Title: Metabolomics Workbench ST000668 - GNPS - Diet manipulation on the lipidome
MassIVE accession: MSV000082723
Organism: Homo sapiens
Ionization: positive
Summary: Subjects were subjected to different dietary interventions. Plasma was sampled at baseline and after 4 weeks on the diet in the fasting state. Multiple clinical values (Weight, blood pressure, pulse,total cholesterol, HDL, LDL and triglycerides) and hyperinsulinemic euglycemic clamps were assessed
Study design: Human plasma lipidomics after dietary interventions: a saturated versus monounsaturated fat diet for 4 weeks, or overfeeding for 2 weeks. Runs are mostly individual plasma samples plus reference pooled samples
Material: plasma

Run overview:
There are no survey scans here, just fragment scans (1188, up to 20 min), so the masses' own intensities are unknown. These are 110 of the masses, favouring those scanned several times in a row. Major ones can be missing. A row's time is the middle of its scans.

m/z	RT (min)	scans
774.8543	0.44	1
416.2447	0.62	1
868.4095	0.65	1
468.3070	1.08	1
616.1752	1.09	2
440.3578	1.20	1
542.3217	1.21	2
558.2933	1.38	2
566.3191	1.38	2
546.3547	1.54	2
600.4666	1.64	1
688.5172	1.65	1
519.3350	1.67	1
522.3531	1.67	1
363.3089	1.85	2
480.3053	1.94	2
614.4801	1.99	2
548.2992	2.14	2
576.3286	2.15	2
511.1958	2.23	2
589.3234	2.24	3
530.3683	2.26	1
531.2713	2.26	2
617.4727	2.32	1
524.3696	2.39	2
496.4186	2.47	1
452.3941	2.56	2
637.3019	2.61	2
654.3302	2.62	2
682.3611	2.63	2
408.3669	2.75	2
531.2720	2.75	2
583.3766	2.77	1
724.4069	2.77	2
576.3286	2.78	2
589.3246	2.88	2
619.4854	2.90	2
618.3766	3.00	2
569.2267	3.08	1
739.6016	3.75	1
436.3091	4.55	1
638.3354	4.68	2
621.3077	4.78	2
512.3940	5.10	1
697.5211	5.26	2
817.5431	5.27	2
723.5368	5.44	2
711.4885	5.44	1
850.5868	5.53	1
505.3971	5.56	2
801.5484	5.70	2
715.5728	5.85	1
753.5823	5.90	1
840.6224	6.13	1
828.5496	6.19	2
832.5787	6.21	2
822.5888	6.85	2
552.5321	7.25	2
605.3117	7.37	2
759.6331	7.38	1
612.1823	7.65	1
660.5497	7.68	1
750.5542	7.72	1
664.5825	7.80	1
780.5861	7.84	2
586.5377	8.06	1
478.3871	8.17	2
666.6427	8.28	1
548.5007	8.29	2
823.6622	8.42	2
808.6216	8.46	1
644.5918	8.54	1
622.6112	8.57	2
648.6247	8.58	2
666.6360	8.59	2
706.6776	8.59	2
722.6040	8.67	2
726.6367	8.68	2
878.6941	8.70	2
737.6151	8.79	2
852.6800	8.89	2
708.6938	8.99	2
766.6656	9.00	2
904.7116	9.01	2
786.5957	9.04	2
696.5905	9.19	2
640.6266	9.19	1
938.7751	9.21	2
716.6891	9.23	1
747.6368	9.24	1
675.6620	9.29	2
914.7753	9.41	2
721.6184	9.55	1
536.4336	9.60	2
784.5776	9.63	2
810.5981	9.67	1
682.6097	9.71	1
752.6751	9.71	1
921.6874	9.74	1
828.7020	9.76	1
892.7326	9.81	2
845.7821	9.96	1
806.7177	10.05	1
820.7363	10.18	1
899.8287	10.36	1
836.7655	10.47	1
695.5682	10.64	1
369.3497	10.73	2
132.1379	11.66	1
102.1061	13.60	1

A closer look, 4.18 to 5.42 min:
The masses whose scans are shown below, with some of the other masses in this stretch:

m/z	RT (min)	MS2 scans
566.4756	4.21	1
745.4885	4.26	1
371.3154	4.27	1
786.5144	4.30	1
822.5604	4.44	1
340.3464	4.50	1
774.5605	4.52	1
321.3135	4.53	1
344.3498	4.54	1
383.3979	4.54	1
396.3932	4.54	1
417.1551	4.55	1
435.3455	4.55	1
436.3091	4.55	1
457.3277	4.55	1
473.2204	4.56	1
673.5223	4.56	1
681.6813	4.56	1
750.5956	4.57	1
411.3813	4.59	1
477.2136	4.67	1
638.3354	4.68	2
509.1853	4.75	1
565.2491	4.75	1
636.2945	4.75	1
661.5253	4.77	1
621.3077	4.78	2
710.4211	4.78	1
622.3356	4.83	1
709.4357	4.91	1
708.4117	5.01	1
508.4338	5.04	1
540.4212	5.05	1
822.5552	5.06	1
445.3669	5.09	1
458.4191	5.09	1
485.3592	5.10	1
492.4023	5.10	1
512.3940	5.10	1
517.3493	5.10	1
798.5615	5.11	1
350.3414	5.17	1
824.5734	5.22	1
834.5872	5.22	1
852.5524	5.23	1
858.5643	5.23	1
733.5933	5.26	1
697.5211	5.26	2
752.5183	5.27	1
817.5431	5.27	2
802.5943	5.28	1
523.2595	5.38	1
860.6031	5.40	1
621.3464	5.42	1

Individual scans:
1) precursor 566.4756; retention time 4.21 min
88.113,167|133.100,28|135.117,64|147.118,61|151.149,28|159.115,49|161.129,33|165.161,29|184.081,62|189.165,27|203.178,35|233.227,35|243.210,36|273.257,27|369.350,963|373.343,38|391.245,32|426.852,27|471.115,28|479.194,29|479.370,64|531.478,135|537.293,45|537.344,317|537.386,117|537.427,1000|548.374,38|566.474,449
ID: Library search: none. No formula scored well. Low-mass fragments fit 135.117 C10H15+, 88.113 C5H14N+.

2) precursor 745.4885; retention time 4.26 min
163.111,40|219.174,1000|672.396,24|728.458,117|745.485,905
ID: Tentatively CC(C)(C)c1cc(Cn2c(=O)n(Cc3cc(C(C)(C)C)c(O)c(C(C)(C)C)c3)c(=O)n(Cc3cc(C(C)(C)C)c(O)c(C(C)(C)C)c3)c2=O)ccc1O (C44H61N3O6, [M+NH4]+). Estimated probability 0.67. Likely class: Benzene and substituted derivatives.
Assigned peaks: 745.485 = C44H65N4O6+ (precursor); 728.458 = C44H62N3O6+ (NH3 lost); 219.174 = C15H23O+; 163.111 = C11H15O+
Ranked candidates for C44H61N3O6 [M+NH4]+: CC(C)(C)c1cc(Cn2c(=O)n(Cc3cc(C(C)(C)C)c(O)c(C(C)(C)C)c3)c(=O)n(Cc3cc(C(C)(C)C)c(O)c(C(C)(C)C)c3)c2=O)ccc1O: 67%; none of these: 33%

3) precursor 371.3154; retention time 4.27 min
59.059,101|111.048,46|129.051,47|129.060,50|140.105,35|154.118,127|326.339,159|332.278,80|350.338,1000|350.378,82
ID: Ion formula probably C22H43O4+. A better scan would help confirm this. Much of the strong signal is not assigned to this ion.

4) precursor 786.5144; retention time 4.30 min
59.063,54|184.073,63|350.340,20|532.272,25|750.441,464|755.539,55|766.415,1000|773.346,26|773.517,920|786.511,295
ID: Ion formula probably C46H68N5O6+. This ion alone may not settle the call. Much of the strong signal is not assigned to this ion.

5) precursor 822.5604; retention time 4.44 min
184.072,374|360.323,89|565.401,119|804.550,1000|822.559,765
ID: A weak lead: PC 38:6;O, C46H80NO9P, [M+H]+. Estimated probability 0.64.
Assigned peaks: 822.559 = C46H81NO9P+ (precursor); 804.550 = C46H79NO8P+ (H2O lost); 565.401 = C33H58O5P+; 184.072 = C5H15NO4P+

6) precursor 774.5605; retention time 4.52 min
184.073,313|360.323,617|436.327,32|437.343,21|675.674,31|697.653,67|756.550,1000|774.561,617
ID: A weak lead: PC 34:2;O, C42H80NO9P, [M+H]+. A better scan would help confirm this. Estimated probability 0.69.
Assigned peaks: 774.561 = C42H81NO9P+ (precursor); 756.550 = C42H79NO8P+ (H2O lost); 184.073 = C5H15NO4P+

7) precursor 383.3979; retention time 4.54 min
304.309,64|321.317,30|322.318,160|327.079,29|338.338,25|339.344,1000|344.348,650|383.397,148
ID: Ion formula probably C24H51N2O+. A better scan would help confirm this. Much of the strong signal is not assigned to this ion.

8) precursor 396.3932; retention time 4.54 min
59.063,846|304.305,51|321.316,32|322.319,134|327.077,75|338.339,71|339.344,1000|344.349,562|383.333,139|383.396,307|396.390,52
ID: Ion formula probably C24H50N3O+. This ion alone may not settle the call. Much of the strong signal is not assigned to this ion.

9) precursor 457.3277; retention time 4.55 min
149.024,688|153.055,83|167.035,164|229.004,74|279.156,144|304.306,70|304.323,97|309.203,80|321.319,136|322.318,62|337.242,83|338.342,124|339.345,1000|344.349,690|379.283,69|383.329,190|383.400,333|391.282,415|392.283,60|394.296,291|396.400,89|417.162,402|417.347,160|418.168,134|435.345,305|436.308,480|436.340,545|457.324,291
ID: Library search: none. No formula scored well. Mass differences fit C2H2O3 to 383.329. Low-mass fragments fit 153.055 C8H9O3+.

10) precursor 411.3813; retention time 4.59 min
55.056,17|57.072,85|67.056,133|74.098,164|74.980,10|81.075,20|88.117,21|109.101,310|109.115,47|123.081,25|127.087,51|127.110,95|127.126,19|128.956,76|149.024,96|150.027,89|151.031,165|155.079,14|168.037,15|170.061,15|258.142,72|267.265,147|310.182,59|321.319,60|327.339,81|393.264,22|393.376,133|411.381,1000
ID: Ion formula probably C26H51O3+.

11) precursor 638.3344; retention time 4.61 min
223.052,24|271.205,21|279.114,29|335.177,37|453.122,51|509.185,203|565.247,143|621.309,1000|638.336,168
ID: Ion formula probably C33H54NO7P2+. Estimated probability 0.59.
Assigned peaks: 638.336 = C33H54NO7P2+ (precursor); 621.309 = C33H51O7P2+ (NH3 lost); 565.247 = C29H43O7P2+ (C4H11N lost); 509.185 = C25H35O7P2+ (C8H19N lost); 453.122 = C21H27O7P2+ (C12H27N lost)
Ranked candidates for C33H50O7P2 [M+NH4]+: CC(C)(C)c1ccc(OP2OCC3(CO2)COP(=O)(Oc2ccc(C(C)(C)C)cc2C(C)(C)C)OC3)c(C(C)(C)C)c1: 39%; none of these: 61%

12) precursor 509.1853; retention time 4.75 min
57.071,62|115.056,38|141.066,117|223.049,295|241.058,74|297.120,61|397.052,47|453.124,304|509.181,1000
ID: Likely metal adduct ion. Estimated probability 0.66.

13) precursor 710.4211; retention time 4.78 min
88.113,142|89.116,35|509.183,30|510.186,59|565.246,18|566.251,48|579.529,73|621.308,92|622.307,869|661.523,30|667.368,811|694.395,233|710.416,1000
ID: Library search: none. Tentative formulas, best first: C34H65NO12P+, score 0.21. Low-mass fragments fit 88.113 C5H14N+.

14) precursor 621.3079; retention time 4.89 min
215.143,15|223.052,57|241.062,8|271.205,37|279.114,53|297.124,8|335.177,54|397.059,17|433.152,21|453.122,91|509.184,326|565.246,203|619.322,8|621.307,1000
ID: C33H51O7P2+; most likely C33H50O7P2 as [M+H]+. No structure assigned. Estimated probability 0.93. Likely class: Benzene and substituted derivatives.
Assigned peaks: 621.307 = C33H51O7P2+ (precursor); 565.246 = C29H43O7P2+ (C4H8 lost); 509.184 = C25H35O7P2+ (C8H16 lost); 453.122 = C21H27O7P2+ (C12H24 lost); 433.152 = C19H31O7P2+ (C14H20 lost); 397.059 = C17H19O7P2+; 279.114 = C15H20O3P+; 271.205 = C19H27O+; 223.052 = C11H12O3P+; 215.143 = C15H19O+

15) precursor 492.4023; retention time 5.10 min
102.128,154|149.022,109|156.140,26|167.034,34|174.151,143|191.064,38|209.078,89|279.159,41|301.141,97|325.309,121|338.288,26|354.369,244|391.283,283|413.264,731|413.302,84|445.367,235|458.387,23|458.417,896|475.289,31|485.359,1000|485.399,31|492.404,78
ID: Ion formula probably C30H54NO4+. A better scan would help confirm this. Much of the strong signal is not assigned to this ion.

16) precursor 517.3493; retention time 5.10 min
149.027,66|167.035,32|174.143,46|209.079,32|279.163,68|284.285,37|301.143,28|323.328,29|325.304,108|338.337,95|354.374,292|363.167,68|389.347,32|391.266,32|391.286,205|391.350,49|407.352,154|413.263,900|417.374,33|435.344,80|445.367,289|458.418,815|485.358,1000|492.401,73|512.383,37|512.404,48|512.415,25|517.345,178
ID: Ion formula probably C31H49O6+. Much of the strong signal is not assigned to this ion.

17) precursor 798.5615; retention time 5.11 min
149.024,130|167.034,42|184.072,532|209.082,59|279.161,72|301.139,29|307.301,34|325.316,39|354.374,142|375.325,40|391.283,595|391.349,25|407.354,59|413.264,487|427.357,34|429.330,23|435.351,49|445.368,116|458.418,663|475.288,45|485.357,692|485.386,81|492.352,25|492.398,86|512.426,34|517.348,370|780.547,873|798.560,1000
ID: C44H81NO9P+; most likely C44H80NO9P as [M+H]+. No structure assigned. Estimated probability 0.74.
Assigned peaks: 798.560 = C44H81NO9P+ (precursor); 780.547 = C44H79NO8P+ (H2O lost); 485.357 = C24H54O7P+; 458.418 = C27H56NO4+; 445.368 = C29H49O3+; 413.264 = C19H42O7P+; 391.283 = C24H39O4+; 375.325 = C25H43O2+; 354.374 = C23H48NO+; 209.082 = C11H13O4+; 184.072 = C5H15NO4P+; 167.034 = C8H7O4+; 149.024 = C8H5O3+

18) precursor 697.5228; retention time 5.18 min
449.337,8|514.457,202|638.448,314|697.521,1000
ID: Lipid SM 32:1;O2 (C37H75N2O6P, [M+Na]+); chains and positions are not fixed. Estimated probability 0.96.
Assigned peaks: 697.521 = C37H75N2NaO6P+ (precursor); 638.448 = C34H66NNaO6P+ (C3H9N lost); 514.457 = C32H61NNaO2+ (C5H14NO4P lost)

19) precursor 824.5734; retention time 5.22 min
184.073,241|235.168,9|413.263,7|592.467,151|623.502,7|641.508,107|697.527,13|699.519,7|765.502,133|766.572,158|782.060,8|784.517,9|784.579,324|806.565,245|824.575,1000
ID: C46H83NO9P+; most likely C46H82NO9P as [M+H]+. No structure assigned. A better scan would help confirm this. Estimated probability 0.72.
Assigned peaks: 824.575 = C46H83NO9P+ (precursor); 806.565 = C46H81NO8P+ (H2O lost); 766.572 = C44H81NO7P+ (C2H2O2 lost); 765.502 = C43H74O9P+ (C3H9N lost); 592.467 = C32H67NO6P+; 184.073 = C5H15NO4P+

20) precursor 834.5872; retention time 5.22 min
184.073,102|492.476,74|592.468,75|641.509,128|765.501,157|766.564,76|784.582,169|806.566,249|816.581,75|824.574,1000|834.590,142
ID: Ion formula probably C44H84NO13+. Much of the strong signal is not assigned to this ion.

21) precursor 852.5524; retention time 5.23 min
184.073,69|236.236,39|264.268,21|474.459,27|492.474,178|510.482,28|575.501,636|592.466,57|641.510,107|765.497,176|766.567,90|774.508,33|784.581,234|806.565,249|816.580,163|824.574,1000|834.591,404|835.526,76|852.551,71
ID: Ion formula probably C43H83NO13P+. A better scan would help confirm this.

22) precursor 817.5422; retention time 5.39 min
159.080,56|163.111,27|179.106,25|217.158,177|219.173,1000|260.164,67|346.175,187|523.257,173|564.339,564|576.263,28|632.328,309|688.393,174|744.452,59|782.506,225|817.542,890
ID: C48H73N4O7+; most likely C48H69N3O7 as [M+NH4]+. No structure assigned. Estimated probability 0.73. Likely class: Benzene and substituted derivatives.
Assigned peaks: 817.542 = C48H73N4O7+ (precursor); 782.506 = C48H68N3O6+ (H2O + NH3 lost); 744.452 = C44H62N3O7+ (C4H11N lost); 688.393 = C40H54N3O7+ (C8H19N lost); 632.328 = C36H46N3O7+ (C12H27N lost); 564.339 = C33H46N3O5+; 523.257 = C28H35N4O6+; 346.175 = C18H24N3O4+; 260.164 = C16H22NO2+; 219.173 = C15H23O+; 217.158 = C15H21O+; 159.080 = C11H11O+
Ranked candidates for C48H69N3O7 [M+NH4]+: CC(C)(C)c1cc(Cn2c(=O)n(Cc3cc(C(C)(C)C)c(O)c(C(C)(C)C)c3)c(=O)n(C(O)c3cc(C(C)(C)C)c(O)c(C(C)(C)C)c3)c2=O)cc(C(C)(C)C)c1O (in silico): 12%; CC(C)(C)c1cc(Cn2c(=O)n(Cc3cc(C(C)(C)C)c(O)c(C(C)(C)C)c3)c(=O)n(Cc3cc(C(C)(C)C)c(O)c(C(C)(C)CO)c3)c2=O)cc(C(C)(C)C)c1O (in silico): 4%; none of these: 84%

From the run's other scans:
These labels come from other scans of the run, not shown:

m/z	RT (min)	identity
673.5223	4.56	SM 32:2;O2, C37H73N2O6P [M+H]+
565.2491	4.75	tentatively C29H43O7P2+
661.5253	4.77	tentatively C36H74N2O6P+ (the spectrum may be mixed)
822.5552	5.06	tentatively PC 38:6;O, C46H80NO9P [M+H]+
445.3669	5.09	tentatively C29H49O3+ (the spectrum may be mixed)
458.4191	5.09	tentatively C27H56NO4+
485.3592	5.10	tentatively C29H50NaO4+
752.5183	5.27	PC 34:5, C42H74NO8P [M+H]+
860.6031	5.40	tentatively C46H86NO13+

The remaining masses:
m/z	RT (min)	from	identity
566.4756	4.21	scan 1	unassigned
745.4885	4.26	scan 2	tentatively CC(C)(C)c1cc(Cn2c(=O)n(Cc3cc(C(C)(C)C)c(O)c(C(C)(C)C)c3)c(=O)n(Cc3cc(C(C)(C)C)c(O)c(C(C)(C)C)c3)c2=O)ccc1O, C44H61N3O6 [M+NH4]+, usually a lab contaminant
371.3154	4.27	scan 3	tentatively C22H43O4+ (the spectrum may be mixed)
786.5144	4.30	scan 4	tentatively C46H68N5O6+ (the spectrum may be mixed)
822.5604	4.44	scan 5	tentatively PC 38:6;O, C46H80NO9P [M+H]+
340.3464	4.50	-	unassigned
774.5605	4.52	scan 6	tentatively PC 34:2;O, C42H80NO9P [M+H]+
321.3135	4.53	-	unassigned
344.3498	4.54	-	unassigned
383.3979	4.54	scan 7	tentatively C24H51N2O+ (the spectrum may be mixed)
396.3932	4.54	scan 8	tentatively C24H50N3O+ (the spectrum may be mixed)
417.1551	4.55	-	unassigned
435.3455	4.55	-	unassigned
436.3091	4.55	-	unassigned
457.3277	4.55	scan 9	unassigned
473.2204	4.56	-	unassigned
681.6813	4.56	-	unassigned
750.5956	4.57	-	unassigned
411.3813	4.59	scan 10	tentatively C26H51O3+
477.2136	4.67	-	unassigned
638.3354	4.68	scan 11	tentatively C33H54NO7P2+
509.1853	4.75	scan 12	probably a metal adduct ion
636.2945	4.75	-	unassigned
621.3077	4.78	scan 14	probably C33H50O7P2 [M+H]+
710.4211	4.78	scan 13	unassigned
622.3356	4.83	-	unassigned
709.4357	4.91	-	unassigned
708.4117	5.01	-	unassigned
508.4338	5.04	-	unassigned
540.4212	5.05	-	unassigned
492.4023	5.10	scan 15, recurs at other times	tentatively C30H54NO4+ (the spectrum may be mixed) (perhaps background, or a peak's tail)
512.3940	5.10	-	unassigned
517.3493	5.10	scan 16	tentatively C31H49O6+ (the spectrum may be mixed)
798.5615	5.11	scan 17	probably C44H80NO9P [M+H]+
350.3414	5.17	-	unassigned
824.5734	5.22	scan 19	probably C46H82NO9P [M+H]+
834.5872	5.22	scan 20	tentatively C44H84NO13+ (the spectrum may be mixed)
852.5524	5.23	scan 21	tentatively C43H83NO13P+
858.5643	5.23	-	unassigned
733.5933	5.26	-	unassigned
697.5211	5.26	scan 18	SM 32:1;O2, C37H75N2O6P [M+Na]+
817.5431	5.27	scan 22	probably C48H69N3O7 [M+NH4]+
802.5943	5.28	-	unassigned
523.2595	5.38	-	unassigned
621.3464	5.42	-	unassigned